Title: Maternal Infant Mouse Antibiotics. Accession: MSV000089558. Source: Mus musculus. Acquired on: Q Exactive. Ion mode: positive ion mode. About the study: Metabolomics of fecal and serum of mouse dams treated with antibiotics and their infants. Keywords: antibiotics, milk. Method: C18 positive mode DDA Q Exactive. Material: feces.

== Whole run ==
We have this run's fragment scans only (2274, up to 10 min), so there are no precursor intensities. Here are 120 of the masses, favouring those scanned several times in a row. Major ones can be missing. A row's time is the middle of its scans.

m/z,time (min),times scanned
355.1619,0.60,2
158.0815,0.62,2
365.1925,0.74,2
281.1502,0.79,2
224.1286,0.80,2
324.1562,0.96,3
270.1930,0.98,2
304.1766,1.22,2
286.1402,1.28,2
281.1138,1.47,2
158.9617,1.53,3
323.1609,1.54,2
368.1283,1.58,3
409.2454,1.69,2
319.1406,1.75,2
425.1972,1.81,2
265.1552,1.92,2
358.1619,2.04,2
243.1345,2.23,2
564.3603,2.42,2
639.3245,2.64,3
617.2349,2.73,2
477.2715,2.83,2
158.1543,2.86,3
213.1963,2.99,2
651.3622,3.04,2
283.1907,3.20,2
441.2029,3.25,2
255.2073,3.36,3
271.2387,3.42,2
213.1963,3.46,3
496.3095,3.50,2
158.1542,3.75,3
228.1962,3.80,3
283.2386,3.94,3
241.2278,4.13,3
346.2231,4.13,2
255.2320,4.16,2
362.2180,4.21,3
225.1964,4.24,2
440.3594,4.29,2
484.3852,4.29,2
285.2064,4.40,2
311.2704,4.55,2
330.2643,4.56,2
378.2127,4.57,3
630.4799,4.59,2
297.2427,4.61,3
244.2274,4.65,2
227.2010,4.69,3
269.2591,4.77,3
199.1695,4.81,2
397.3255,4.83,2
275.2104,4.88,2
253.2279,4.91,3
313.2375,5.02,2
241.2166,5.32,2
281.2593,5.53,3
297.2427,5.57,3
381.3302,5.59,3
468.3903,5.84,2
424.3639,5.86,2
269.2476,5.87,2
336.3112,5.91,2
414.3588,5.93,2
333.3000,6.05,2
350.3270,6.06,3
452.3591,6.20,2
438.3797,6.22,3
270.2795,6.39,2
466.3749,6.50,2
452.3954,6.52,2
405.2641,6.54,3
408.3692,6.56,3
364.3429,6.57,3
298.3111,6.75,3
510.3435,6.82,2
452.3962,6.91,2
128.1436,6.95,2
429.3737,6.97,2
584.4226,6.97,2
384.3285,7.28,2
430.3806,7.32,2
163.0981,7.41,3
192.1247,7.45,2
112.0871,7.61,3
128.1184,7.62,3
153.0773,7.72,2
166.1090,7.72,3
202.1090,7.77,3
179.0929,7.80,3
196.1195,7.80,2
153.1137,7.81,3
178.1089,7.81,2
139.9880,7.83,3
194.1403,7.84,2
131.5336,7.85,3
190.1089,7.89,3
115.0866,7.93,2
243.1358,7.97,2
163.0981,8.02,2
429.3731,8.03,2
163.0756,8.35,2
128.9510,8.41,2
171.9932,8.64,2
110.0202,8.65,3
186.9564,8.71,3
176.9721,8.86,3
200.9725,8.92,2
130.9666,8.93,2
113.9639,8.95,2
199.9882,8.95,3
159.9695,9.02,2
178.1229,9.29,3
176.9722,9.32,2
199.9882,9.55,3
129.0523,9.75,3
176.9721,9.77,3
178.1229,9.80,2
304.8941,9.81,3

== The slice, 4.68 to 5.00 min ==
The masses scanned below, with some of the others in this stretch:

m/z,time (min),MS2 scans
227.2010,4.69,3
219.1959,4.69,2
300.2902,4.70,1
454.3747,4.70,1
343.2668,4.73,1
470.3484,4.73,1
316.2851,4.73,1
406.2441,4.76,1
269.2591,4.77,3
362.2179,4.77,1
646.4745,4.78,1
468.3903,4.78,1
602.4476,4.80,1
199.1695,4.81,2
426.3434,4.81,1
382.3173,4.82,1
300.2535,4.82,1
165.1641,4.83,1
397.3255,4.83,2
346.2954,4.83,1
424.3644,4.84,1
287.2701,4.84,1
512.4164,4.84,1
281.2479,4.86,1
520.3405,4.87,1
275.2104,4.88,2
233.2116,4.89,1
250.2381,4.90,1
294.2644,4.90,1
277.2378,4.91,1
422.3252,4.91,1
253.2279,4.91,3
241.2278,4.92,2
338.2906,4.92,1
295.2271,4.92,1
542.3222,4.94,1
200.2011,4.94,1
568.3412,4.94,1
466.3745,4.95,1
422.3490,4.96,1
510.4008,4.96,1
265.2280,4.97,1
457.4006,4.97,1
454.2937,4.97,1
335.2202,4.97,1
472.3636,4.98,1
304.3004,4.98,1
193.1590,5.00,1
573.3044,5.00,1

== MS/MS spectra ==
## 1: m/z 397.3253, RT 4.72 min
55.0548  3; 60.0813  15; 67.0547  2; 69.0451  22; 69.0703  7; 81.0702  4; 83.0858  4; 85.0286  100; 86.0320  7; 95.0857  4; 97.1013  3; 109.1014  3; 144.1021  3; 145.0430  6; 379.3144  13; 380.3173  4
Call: Losses from the precursor: H2O to 379.3144. Low-mass fragments fit 85.0286 C4H5O2+, 69.0703 C5H9+, 69.0451 C3H5N2+, 60.0813 C3H10N+.

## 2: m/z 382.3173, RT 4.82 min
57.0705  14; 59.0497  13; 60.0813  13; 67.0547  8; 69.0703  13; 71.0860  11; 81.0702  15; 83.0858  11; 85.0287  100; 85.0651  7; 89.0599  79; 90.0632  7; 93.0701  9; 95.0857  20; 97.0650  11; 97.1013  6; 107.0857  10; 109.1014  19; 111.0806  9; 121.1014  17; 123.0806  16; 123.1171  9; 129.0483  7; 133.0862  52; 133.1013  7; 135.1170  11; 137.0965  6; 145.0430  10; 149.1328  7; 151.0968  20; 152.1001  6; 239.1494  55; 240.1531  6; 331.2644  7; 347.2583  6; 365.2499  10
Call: Ion C19H44NO6+, likely [M+NH4]+ of C19H40O6; structure open. (p = 0.93). Class: Organooxygen compounds.
Assigned peaks:
239.1494 = C10H23O6+
151.0968 = C6H15O4+
149.1328 = C11H17+
137.0965 = C9H13O+
135.1170 = C10H15+
133.1013 = C10H13+
133.0862 = C6H13O3+
123.1171 = C9H15+
123.0806 = C8H11O+
121.1014 = C9H13+
111.0806 = C7H11O+
109.1014 = C8H13+
107.0857 = C8H11+
97.1013 = C7H13+
97.0650 = C6H9O+
95.0857 = C7H11+
93.0701 = C7H9+
89.0599 = C4H9O2+
85.0651 = C5H9O+
85.0287 = C4H5O2+
83.0858 = C6H11+
81.0702 = C6H9+
71.0860 = C5H11+
69.0703 = C5H9+
67.0547 = C5H7+
59.0497 = C3H7O+
57.0705 = C4H9+
Possible structures for C19H40O6 [M+NH4]+ (probability):
CCCCCCCC(C)OCCOCCOCCOCCOCCO 0.17
3,6,9,12,15-Pentaoxatetracosan-1-ol, CCCCCCCCCOCCOCCOCCOCCOCCO 0.06
CCCCCCC(CC)OCCOCCOCCOCCOCCO 0.05
not listed 0.72

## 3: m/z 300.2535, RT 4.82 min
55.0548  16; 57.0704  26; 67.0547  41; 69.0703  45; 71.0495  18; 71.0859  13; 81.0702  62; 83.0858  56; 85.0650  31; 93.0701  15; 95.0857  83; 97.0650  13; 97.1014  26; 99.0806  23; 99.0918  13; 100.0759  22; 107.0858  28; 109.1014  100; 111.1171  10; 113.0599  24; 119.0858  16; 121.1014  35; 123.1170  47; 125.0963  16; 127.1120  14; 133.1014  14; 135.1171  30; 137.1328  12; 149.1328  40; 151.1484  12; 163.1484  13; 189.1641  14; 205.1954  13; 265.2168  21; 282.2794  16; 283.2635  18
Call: The ion is C17H34NO3+. (p = 1.00).
Assigned peaks:
265.2168 = C17H29O2+ (H2O + NH3 lost)
205.1954 = C15H25+
189.1641 = C14H21+
163.1484 = C12H19+
151.1484 = C11H19+
149.1328 = C11H17+
137.1328 = C10H17+
135.1171 = C10H15+
133.1014 = C10H13+
127.1120 = C8H15O+
125.0963 = C8H13O+
123.1170 = C9H15+
121.1014 = C9H13+
119.0858 = C9H11+
113.0599 = C6H9O2+
111.1171 = C8H15+
109.1014 = C8H13+
107.0858 = C8H11+
99.0806 = C6H11O+
97.1014 = C7H13+
97.0650 = C6H9O+
95.0857 = C7H11+
93.0701 = C7H9+
85.0650 = C5H9O+
83.0858 = C6H11+
81.0702 = C6H9+
71.0859 = C5H11+
71.0495 = C4H7O+
69.0703 = C5H9+
67.0547 = C5H7+
57.0704 = C4H9+
55.0548 = C4H7+

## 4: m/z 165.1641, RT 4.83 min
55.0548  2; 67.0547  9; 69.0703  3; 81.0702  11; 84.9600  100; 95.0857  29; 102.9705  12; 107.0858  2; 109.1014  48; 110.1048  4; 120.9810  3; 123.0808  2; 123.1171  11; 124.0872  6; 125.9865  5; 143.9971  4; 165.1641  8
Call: Ion formula probably C12H21+. Much of the strong signal is not assigned to this ion.

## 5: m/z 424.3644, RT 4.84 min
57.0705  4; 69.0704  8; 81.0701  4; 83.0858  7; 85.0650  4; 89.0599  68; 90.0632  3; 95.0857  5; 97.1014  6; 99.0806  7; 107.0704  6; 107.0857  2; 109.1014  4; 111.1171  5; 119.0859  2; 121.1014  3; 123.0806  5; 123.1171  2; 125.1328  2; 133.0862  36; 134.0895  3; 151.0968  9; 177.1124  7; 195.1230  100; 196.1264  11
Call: Ion C22H50NO6+, likely [M+NH4]+ of C22H46O6; structure open. (p = 0.89).
Assigned peaks:
195.1230 = C8H19O5+
151.0968 = C6H15O4+
123.0806 = C8H11O+
111.1171 = C8H15+
109.1014 = C8H13+
107.0704 = C4H11O3+
99.0806 = C6H11O+
97.1014 = C7H13+
95.0857 = C7H11+
85.0650 = C5H9O+
83.0858 = C6H11+
69.0704 = C5H9+
57.0705 = C4H9+

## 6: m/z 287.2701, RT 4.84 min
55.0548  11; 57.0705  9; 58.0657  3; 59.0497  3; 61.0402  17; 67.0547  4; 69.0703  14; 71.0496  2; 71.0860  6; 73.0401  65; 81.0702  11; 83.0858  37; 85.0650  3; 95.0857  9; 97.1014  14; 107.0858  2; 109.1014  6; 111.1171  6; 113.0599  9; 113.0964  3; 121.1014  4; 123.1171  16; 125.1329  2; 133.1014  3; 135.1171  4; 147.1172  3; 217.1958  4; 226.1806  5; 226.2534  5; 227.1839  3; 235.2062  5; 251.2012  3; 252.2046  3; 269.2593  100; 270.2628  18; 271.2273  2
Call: Ion C16H35N2O2+, likely [M+H]+ of C16H34N2O2; structure open. (p = 0.80).
Assigned peaks:
269.2593 = C16H33N2O+ (H2O lost)
226.2534 = C15H32N+ (CH3NO2 lost)
123.1171 = C9H15+
121.1014 = C9H13+
113.0599 = C6H9O2+
111.1171 = C8H15+
109.1014 = C8H13+
97.1014 = C7H13+
95.0857 = C7H11+
83.0858 = C6H11+
81.0702 = C6H9+
73.0401 = C2H5N2O+
71.0860 = C5H11+
69.0703 = C5H9+
57.0705 = C4H9+
55.0548 = C4H7+

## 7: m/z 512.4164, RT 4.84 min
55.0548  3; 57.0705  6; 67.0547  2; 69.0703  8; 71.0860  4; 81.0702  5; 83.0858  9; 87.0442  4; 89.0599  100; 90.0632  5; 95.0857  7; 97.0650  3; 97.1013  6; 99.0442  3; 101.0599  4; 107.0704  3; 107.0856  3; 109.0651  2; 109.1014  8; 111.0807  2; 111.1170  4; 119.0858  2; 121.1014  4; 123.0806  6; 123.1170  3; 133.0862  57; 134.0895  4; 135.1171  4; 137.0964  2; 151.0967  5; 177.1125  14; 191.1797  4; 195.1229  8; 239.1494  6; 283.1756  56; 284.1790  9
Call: Ion C26H58NO8+, likely [M+NH4]+ of C26H54O8; structure open. (p = 0.77).
Assigned peaks:
283.1756 = C12H27O7+
239.1494 = C10H23O6+
195.1229 = C8H19O5+
177.1125 = C8H17O4+
151.0967 = C6H15O4+
133.0862 = C6H13O3+
123.0806 = C8H11O+
121.1014 = C9H13+
109.1014 = C8H13+
101.0599 = C5H9O2+
97.1013 = C7H13+
95.0857 = C7H11+
89.0599 = C4H9O2+
87.0442 = C4H7O2+
83.0858 = C6H11+
81.0702 = C6H9+
69.0703 = C5H9+
57.0705 = C4H9+
Possible structures for C26H54O8 [M+NH4]+ (probability):
CCCCCCCCCCCCC(O)COCCOCCOCCOCCOCCOCCO 0.05
Dodecylheptaglycol, CCCCCCCCCCCCOCCOCCOCCOCCOCCOCCOCCO 0.05
not listed 0.90

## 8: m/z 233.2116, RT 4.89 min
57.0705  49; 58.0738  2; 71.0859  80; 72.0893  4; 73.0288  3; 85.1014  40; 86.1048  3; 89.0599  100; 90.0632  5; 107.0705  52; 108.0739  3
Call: [M+H]+ of C13H28O3; best candidate, uncertain: 2-(2-nonoxyethoxy)ethanol, CCCCCCCCCOCCOCCO. (p = 0.57).
Assigned peaks:
107.0705 = C4H11O3+
85.1014 = C6H13+
71.0859 = C5H11+
57.0705 = C4H9+
Possible structures for C13H28O3 [M+H]+ (probability):
2-(2-nonoxyethoxy)ethanol, CCCCCCCCCOCCOCCO 0.57
2-[2-(7-methyloctoxy)ethoxy]ethanol, CC(C)CCCCCCOCCOCCO 0.04
not listed 0.39

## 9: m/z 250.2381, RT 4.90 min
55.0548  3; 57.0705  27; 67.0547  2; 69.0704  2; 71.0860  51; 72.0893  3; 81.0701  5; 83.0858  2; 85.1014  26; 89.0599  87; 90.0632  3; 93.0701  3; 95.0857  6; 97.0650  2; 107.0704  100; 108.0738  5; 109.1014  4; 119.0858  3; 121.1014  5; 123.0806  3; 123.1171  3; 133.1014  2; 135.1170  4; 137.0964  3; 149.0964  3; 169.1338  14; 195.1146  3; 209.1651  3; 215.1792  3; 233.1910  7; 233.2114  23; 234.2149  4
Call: Comes out with scan 8, and the two masses fit one molecule, C13H28O3, as [M+H]+ there and [M+NH4]+ here. That would make the ion C13H32NO3+.
Assigned peaks:
233.2114 = C13H29O3+ (NH3 lost)
121.1014 = C9H13+
107.0704 = C4H11O3+
95.0857 = C7H11+
85.1014 = C6H13+
81.0701 = C6H9+
71.0860 = C5H11+
57.0705 = C4H9+
Possible structures for C13H28O3 [M+NH4]+ (probability):
2-(2-nonoxyethoxy)ethanol, CCCCCCCCCOCCOCCO 0.41
2-[2-(7-methyloctoxy)ethoxy]ethanol, CC(C)CCCCCCOCCOCCO 0.09
2-[2-(6-methyloctoxy)ethoxy]ethanol, CCC(C)CCCCCOCCOCCO 0.04
not listed 0.46

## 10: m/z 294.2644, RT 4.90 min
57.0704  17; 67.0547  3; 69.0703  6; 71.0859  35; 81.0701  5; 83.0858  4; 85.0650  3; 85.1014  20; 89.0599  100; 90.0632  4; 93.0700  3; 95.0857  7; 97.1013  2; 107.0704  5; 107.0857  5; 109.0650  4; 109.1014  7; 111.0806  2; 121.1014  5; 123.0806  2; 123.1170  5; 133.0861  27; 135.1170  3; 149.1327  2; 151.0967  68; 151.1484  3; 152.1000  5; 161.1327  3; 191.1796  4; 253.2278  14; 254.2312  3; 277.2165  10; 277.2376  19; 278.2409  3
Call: Ion C15H36NO4+, likely [M+NH4]+ of C15H32O4; structure open. (p = 0.96). Class: Organooxygen compounds.
Assigned peaks:
277.2376 = C15H33O4+ (NH3 lost)
191.1796 = C14H23+
151.0967 = C6H15O4+
123.1170 = C9H15+
121.1014 = C9H13+
109.1014 = C8H13+
109.0650 = C7H9O+
107.0857 = C8H11+
107.0704 = C4H11O3+
95.0857 = C7H11+
85.1014 = C6H13+
81.0701 = C6H9+
71.0859 = C5H11+
69.0703 = C5H9+
57.0704 = C4H9+
Possible structures for C15H32O4 [M+NH4]+ (probability):
2-[2-(2-nonoxyethoxy)ethoxy]ethanol, CCCCCCCCCOCCOCCOCCO 0.49
2-[2-[2-(7-methyloctoxy)ethoxy]ethoxy]ethanol, CC(C)CCCCCCOCCOCCOCCO 0.04
2-[2-[2-(6-methyloctoxy)ethoxy]ethoxy]ethanol, CCC(C)CCCCCOCCOCCOCCO 0.04
not listed 0.43

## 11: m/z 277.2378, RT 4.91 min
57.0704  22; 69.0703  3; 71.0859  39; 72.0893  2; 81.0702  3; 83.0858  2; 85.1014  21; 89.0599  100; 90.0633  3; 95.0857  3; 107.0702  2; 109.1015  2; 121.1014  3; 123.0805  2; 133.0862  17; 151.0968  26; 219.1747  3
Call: Elutes with scan 10, and together they fit one molecule, C15H32O4, as [M+NH4]+ there and [M+H]+ here. [M+H]+ of C15H32O4; best candidate, uncertain: 2-[2-(2-nonoxyethoxy)ethoxy]ethanol, CCCCCCCCCOCCOCCOCCO. (p = 0.63).
Assigned peaks:
151.0968 = C6H15O4+
85.1014 = C6H13+
71.0859 = C5H11+
57.0704 = C4H9+
Possible structures for C15H32O4 [M+H]+ (probability):
2-[2-(2-nonoxyethoxy)ethoxy]ethanol, CCCCCCCCCOCCOCCOCCO 0.63
not listed 0.37

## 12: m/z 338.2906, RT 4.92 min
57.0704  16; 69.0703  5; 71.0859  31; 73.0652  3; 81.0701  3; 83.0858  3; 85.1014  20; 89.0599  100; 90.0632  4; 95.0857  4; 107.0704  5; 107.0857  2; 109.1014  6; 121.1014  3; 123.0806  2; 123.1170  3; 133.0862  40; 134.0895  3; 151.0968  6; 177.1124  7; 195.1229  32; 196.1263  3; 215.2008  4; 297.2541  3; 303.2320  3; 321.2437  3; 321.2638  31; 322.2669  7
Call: Ion C17H40NO5+, likely [M+NH4]+ of C17H36O5; structure open. (p = 0.98).
Assigned peaks:
321.2638 = C17H37O5+ (NH3 lost)
195.1229 = C8H19O5+
151.0968 = C6H15O4+
109.1014 = C8H13+
107.0704 = C4H11O3+
95.0857 = C7H11+
85.1014 = C6H13+
71.0859 = C5H11+
69.0703 = C5H9+
57.0704 = C4H9+
Possible structures for C17H36O5 [M+NH4]+ (probability):
2-[2-[2-(2-nonoxyethoxy)ethoxy]ethoxy]ethanol, CCCCCCCCCOCCOCCOCCOCCO 0.29
2-[2-[2-[2-(7-methyloctoxy)ethoxy]ethoxy]ethoxy]ethanol, CC(C)CCCCCCOCCOCCOCCOCCO 0.18
2-[2-[2-[2-(6-methyloctoxy)ethoxy]ethoxy]ethoxy]ethanol, CCC(C)CCCCCOCCOCCOCCOCCO 0.09
not listed 0.44

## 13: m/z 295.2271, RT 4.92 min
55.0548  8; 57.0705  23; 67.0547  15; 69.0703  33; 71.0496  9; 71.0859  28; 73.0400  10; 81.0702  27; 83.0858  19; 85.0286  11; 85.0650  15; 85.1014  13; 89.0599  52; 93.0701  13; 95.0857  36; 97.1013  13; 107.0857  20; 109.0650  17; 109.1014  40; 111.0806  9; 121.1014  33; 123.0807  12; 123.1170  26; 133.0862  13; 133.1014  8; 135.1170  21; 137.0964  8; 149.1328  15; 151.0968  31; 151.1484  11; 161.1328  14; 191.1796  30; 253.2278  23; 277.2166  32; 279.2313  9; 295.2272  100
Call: The ion is C18H31O3+. (p = 1.00).
Assigned peaks:
295.2272 = precursor
277.2166 = C18H29O2+ (H2O lost)
191.1796 = C14H23+
161.1328 = C12H17+
151.1484 = C11H19+
149.1328 = C11H17+
137.0964 = C9H13O+
135.1170 = C10H15+
133.1014 = C10H13+
123.1170 = C9H15+
123.0807 = C8H11O+
121.1014 = C9H13+
111.0806 = C7H11O+
109.1014 = C8H13+
109.0650 = C7H9O+
107.0857 = C8H11+
97.1013 = C7H13+
95.0857 = C7H11+
93.0701 = C7H9+
85.1014 = C6H13+
85.0650 = C5H9O+
85.0286 = C4H5O2+
83.0858 = C6H11+
81.0702 = C6H9+
71.0859 = C5H11+
71.0496 = C4H7O+
69.0703 = C5H9+
67.0547 = C5H7+
57.0705 = C4H9+
55.0548 = C4H7+

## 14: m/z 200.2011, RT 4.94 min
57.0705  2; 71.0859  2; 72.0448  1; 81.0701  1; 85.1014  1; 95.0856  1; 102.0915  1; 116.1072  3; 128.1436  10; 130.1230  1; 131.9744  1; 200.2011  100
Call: [M+H]+ of C12H25NO: N,N-Dimethyldecanamide, CCCCCCCCCC(=O)N(C)C. (p = 0.97).
Assigned peaks:
200.2011 = precursor
130.1230 = C7H16NO+ (C5H10 lost)
128.1436 = C8H18N+ (C4H8O lost)
116.1072 = C6H14NO+ (C6H12 lost)
102.0915 = C5H12NO+ (C7H14 lost)
95.0856 = C7H11+
85.1014 = C6H13+
81.0701 = C6H9+
72.0448 = C3H6NO+
71.0859 = C5H11+
57.0705 = C4H9+
Possible structures for C12H25NO [M+H]+ (probability):
N,N-Dimethyldecanamide, CCCCCCCCCC(=O)N(C)C 0.97
not listed 0.03

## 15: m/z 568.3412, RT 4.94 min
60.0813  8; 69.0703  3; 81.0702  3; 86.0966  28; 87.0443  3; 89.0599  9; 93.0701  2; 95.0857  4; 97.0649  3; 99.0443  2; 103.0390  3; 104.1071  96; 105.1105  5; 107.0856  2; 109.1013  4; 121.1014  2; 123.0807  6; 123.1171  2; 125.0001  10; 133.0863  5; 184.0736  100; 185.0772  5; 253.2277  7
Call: [M+H]+ of LPC 22:6, C30H50NO7P (rule-based lipid annotation).
Assigned peaks:
184.0736 = C5H15NO4P+
125.0001 = C2H6O4P+
123.0807 = C8H11O+
104.1071 = C5H14NO+
86.0966 = C5H12N+
60.0813 = C3H10N+

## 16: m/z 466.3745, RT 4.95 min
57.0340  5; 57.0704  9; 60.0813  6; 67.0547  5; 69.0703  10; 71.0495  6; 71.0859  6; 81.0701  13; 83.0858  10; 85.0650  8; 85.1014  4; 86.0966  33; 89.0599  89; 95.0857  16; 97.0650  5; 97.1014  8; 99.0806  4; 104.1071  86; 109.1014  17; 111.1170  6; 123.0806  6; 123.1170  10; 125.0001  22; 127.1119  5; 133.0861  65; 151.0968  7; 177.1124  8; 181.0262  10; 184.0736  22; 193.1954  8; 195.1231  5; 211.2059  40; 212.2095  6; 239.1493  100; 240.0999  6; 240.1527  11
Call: The ion is C24H52NO7+. (p = 0.96).
Assigned peaks:
239.1493 = C10H23O6+
211.2059 = C14H27O+
195.1231 = C8H19O5+
193.1954 = C14H25+
151.0968 = C6H15O4+
127.1119 = C8H15O+
123.1170 = C9H15+
123.0806 = C8H11O+
111.1170 = C8H15+
109.1014 = C8H13+
97.1014 = C7H13+
97.0650 = C6H9O+
95.0857 = C7H11+
85.1014 = C6H13+
85.0650 = C5H9O+
83.0858 = C6H11+
81.0701 = C6H9+
71.0859 = C5H11+
71.0495 = C4H7O+
69.0703 = C5H9+
67.0547 = C5H7+
57.0704 = C4H9+
57.0340 = C3H5O+

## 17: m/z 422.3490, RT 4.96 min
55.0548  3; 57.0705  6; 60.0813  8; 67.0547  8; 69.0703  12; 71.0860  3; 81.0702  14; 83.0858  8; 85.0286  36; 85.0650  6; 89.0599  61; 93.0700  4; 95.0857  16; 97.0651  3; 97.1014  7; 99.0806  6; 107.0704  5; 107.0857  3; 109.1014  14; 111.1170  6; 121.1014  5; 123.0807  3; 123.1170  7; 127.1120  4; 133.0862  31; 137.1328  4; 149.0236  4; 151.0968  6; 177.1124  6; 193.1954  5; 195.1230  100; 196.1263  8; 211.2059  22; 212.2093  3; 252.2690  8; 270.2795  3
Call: Ion C22H48NO6+, likely [M+NH4]+ of C22H44O6; structure open. (p = 0.92).
Assigned peaks:
211.2059 = C14H27O+
195.1230 = C8H19O5+
193.1954 = C14H25+
151.0968 = C6H15O4+
123.1170 = C9H15+
121.1014 = C9H13+
111.1170 = C8H15+
109.1014 = C8H13+
107.0704 = C4H11O3+
99.0806 = C6H11O+
97.1014 = C7H13+
95.0857 = C7H11+
85.0650 = C5H9O+
85.0286 = C4H5O2+
83.0858 = C6H11+
81.0702 = C6H9+
69.0703 = C5H9+
67.0547 = C5H7+
57.0705 = C4H9+

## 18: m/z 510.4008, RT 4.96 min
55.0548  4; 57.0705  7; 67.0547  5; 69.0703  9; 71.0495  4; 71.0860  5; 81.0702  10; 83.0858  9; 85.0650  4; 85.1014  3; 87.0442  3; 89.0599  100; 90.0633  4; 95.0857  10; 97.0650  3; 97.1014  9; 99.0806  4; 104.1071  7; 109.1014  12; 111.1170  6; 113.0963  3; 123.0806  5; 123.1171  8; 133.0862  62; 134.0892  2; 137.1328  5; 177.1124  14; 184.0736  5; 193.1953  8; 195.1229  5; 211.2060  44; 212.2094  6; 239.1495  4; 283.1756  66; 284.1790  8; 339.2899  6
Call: Ion formula probably C26H56NO8+. This spectrum alone may not be enough to confirm it. (p = 0.73).
Assigned peaks:
283.1756 = C12H27O7+
239.1495 = C10H23O6+
211.2060 = C14H27O+
195.1229 = C8H19O5+
193.1953 = C14H25+
177.1124 = C8H17O4+
137.1328 = C10H17+
133.0862 = C6H13O3+
123.1171 = C9H15+
123.0806 = C8H11O+
111.1170 = C8H15+
109.1014 = C8H13+
99.0806 = C6H11O+
97.1014 = C7H13+
95.0857 = C7H11+
89.0599 = C4H9O2+
85.0650 = C5H9O+
83.0858 = C6H11+
81.0702 = C6H9+
71.0860 = C5H11+
69.0703 = C5H9+
67.0547 = C5H7+
57.0705 = C4H9+
55.0548 = C4H7+

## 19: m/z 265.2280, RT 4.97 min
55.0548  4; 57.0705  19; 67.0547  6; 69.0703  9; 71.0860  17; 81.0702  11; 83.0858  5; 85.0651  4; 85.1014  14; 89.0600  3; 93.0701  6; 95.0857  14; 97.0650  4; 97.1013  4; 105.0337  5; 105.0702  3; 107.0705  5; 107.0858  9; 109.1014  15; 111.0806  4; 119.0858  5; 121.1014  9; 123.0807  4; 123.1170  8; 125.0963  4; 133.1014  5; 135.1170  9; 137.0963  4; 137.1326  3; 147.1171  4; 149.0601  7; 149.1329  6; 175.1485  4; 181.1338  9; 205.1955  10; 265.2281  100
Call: Candidate ion formulas, none certain: C16H29N2O+ 0.63. Top candidate: [M+H]+ of C16H28N2O. Assuming C16H29N2O+: assigned product ions: 205.1955 C15H25+, 181.1338 C10H17N2O+, 175.1485 C13H19+, 149.1329 C11H17+, 147.1171 C11H15+, 137.1326 C10H17+, 137.0963 C9H13O+, 135.1170 C10H15+, 133.1014 C10H13+, 125.0963 C8H13O+, 123.1170 C9H15+, 123.0807 C8H11O+, 121.1014 C9H13+, 119.0858 C9H11+, 111.0806 C7H11O+, 109.1014 C8H13+, 107.0858 C8H11+, 105.0702 C8H9+, 105.0337 C7H5O+, 97.1013 C7H13+, 97.0650 C6H9O+, 95.0857 C7H11+, 93.0701 C7H9+, 85.1014 C6H13+, 85.0651 C5H9O+, 83.0858 C6H11+, 81.0702 C6H9+, 71.0860 C5H11+, 69.0703 C5H9+, 67.0547 C5H7+, 57.0705 C4H9+, 55.0548 C4H7+.

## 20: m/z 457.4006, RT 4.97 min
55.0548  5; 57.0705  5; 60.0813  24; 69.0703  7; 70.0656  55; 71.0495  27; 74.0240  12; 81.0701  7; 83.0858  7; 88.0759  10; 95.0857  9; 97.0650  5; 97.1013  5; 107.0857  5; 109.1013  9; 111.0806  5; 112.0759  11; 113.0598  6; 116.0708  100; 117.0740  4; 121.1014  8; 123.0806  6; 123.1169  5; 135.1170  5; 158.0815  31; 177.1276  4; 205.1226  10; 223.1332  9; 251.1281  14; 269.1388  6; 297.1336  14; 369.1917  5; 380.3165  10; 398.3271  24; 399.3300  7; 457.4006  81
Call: Losses from the precursor: C3H9N to 398.3271. Candidate ion formulas, none certain: C26H53N2O4+ 0.64. Top candidate: [M+H]+ of C26H52N2O4. Assuming C26H53N2O4+: assigned product ions: 398.3271 C23H44NO4+, 380.3165 C23H42NO3+, 223.1332 C13H19O3+, 205.1226 C13H17O2+, 177.1276 C12H17O+, 158.0815 C7H12NO3+, 135.1170 C10H15+, 123.1169 C9H15+, 123.0806 C8H11O+, 121.1014 C9H13+, 116.0708 C5H10NO2+, 113.0598 C6H9O2+, 112.0759 C6H10NO+, 111.0806 C7H11O+, 109.1013 C8H13+, 107.0857 C8H11+, 97.1013 C7H13+, 97.0650 C6H9O+, 95.0857 C7H11+, 88.0759 C4H10NO+, 83.0858 C6H11+, 81.0701 C6H9+, 74.0240 C2H4NO2+, 71.0495 C4H7O+, 70.0656 C4H8N+, 69.0703 C5H9+, 60.0813 C3H10N+, 57.0705 C4H9+, 55.0548 C4H7+.

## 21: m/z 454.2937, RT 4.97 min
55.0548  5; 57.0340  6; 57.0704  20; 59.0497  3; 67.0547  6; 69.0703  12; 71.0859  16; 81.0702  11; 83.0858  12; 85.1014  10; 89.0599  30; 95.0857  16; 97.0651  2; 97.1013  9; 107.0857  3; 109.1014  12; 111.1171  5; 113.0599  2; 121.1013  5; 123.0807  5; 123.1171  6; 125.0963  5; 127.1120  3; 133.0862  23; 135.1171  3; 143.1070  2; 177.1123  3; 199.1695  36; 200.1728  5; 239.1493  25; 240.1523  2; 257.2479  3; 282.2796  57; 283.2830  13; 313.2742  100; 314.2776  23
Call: Level 3: LPE 16:0 | C21H44NO7P | [M+H]+. The spectrum gives chain length, not branching or attachment site.
Assigned peaks:
313.2742 = C19H37O3+
282.2796 = C18H36NO+
199.1695 = C12H23O2+
133.0862 = C6H13O3+
125.0963 = C8H13O+
123.1171 = C9H15+
123.0807 = C8H11O+
121.1013 = C9H13+
111.1171 = C8H15+
109.1014 = C8H13+
97.1013 = C7H13+
95.0857 = C7H11+
89.0599 = C4H9O2+
85.1014 = C6H13+
83.0858 = C6H11+
81.0702 = C6H9+
71.0859 = C5H11+
69.0703 = C5H9+
67.0547 = C5H7+
57.0704 = C4H9+
57.0340 = C3H5O+
55.0548 = C4H7+

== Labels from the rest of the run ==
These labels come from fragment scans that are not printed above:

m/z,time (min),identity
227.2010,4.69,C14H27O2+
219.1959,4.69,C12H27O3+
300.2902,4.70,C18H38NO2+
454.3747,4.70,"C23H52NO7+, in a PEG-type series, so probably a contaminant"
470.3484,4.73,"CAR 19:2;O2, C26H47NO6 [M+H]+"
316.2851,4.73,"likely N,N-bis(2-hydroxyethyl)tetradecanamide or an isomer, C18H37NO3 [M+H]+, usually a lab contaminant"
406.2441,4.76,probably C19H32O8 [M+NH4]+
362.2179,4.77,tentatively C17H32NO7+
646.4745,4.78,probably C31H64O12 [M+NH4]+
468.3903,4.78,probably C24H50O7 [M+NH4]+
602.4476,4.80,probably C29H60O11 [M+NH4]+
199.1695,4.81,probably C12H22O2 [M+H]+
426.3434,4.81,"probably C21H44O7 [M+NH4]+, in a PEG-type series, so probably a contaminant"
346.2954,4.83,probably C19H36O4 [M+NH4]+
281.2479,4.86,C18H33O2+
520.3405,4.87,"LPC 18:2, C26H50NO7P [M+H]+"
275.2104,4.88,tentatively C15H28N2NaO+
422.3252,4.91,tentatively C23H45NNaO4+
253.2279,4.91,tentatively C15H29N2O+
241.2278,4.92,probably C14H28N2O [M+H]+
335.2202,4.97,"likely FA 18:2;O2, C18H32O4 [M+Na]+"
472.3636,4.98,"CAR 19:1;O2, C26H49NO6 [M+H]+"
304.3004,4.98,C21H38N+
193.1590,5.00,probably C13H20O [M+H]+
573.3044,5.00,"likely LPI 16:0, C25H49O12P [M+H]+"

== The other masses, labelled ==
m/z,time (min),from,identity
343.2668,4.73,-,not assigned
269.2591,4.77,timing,probably [M+H-H2O]+ of the molecule that gives 287.2701 (C16H34N2O2)
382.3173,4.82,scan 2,"probably C19H40O6 [M+NH4]+, in a PEG-type series, so probably a contaminant"
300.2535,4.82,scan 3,C17H34NO3+
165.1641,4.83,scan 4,tentatively C12H21+ (the spectrum may be mixed)
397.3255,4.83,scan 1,not assigned
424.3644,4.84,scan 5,probably C22H46O6 [M+NH4]+
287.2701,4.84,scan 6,probably C16H34N2O2 [M+H]+
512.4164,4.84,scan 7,probably C26H54O8 [M+NH4]+
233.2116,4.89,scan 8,"tentatively 2-(2-nonoxyethoxy)ethanol, C13H28O3 [M+H]+, usually a lab contaminant"
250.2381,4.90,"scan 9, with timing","probably [M+NH4]+ of the molecule that gives 233.2116 (tentatively 2-(2-nonoxyethoxy)ethanol), usually a lab contaminant"
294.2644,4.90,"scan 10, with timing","probably [M+NH4]+ of the molecule that gives 277.2378 (tentatively 2-[2-(2-nonoxyethoxy)ethoxy]ethanol), usually a lab contaminant"
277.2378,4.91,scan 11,"tentatively 2-[2-(2-nonoxyethoxy)ethoxy]ethanol, C15H32O4 [M+H]+, usually a lab contaminant"
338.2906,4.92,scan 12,"probably C17H36O5 [M+NH4]+, in a PEG-type series, so probably a contaminant"
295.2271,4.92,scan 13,C18H31O3+
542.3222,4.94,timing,probably [M+Na]+ of the molecule that gives 520.3405 (LPC 18:2)
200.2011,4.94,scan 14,"N,N-Dimethyldecanamide, C12H25NO [M+H]+"
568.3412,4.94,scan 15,"LPC 22:6, C30H50NO7P [M+H]+"
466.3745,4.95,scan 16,C24H52NO7+
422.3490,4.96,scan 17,probably C22H44O6 [M+NH4]+
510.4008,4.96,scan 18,tentatively C26H56NO8+
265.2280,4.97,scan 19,not assigned
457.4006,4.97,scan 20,not assigned
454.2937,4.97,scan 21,"LPE 16:0, C21H44NO7P [M+H]+"

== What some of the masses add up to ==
- At 4.84 min, 2 masses probably come from one molecule, C16H34N2O2: 287.2701 [M+H]+ and 269.2591 [M+H-H2O]+.
- At 4.87 min, 2 masses probably come from one molecule, LPC 18:2 (C26H50NO7P): 520.3405 [M+H]+ and 542.3222 [M+Na]+.
- At 4.89 min, 2 masses probably come from one molecule, tentatively 2-(2-nonoxyethoxy)ethanol (C13H28O3), usually a lab contaminant: 233.2116 [M+H]+ and 250.2381 [M+NH4]+.
- At 4.91 min, 2 masses probably come from one molecule, tentatively 2-[2-(2-nonoxyethoxy)ethoxy]ethanol (C15H32O4), usually a lab contaminant: 277.2378 [M+H]+ and 294.2644 [M+NH4]+.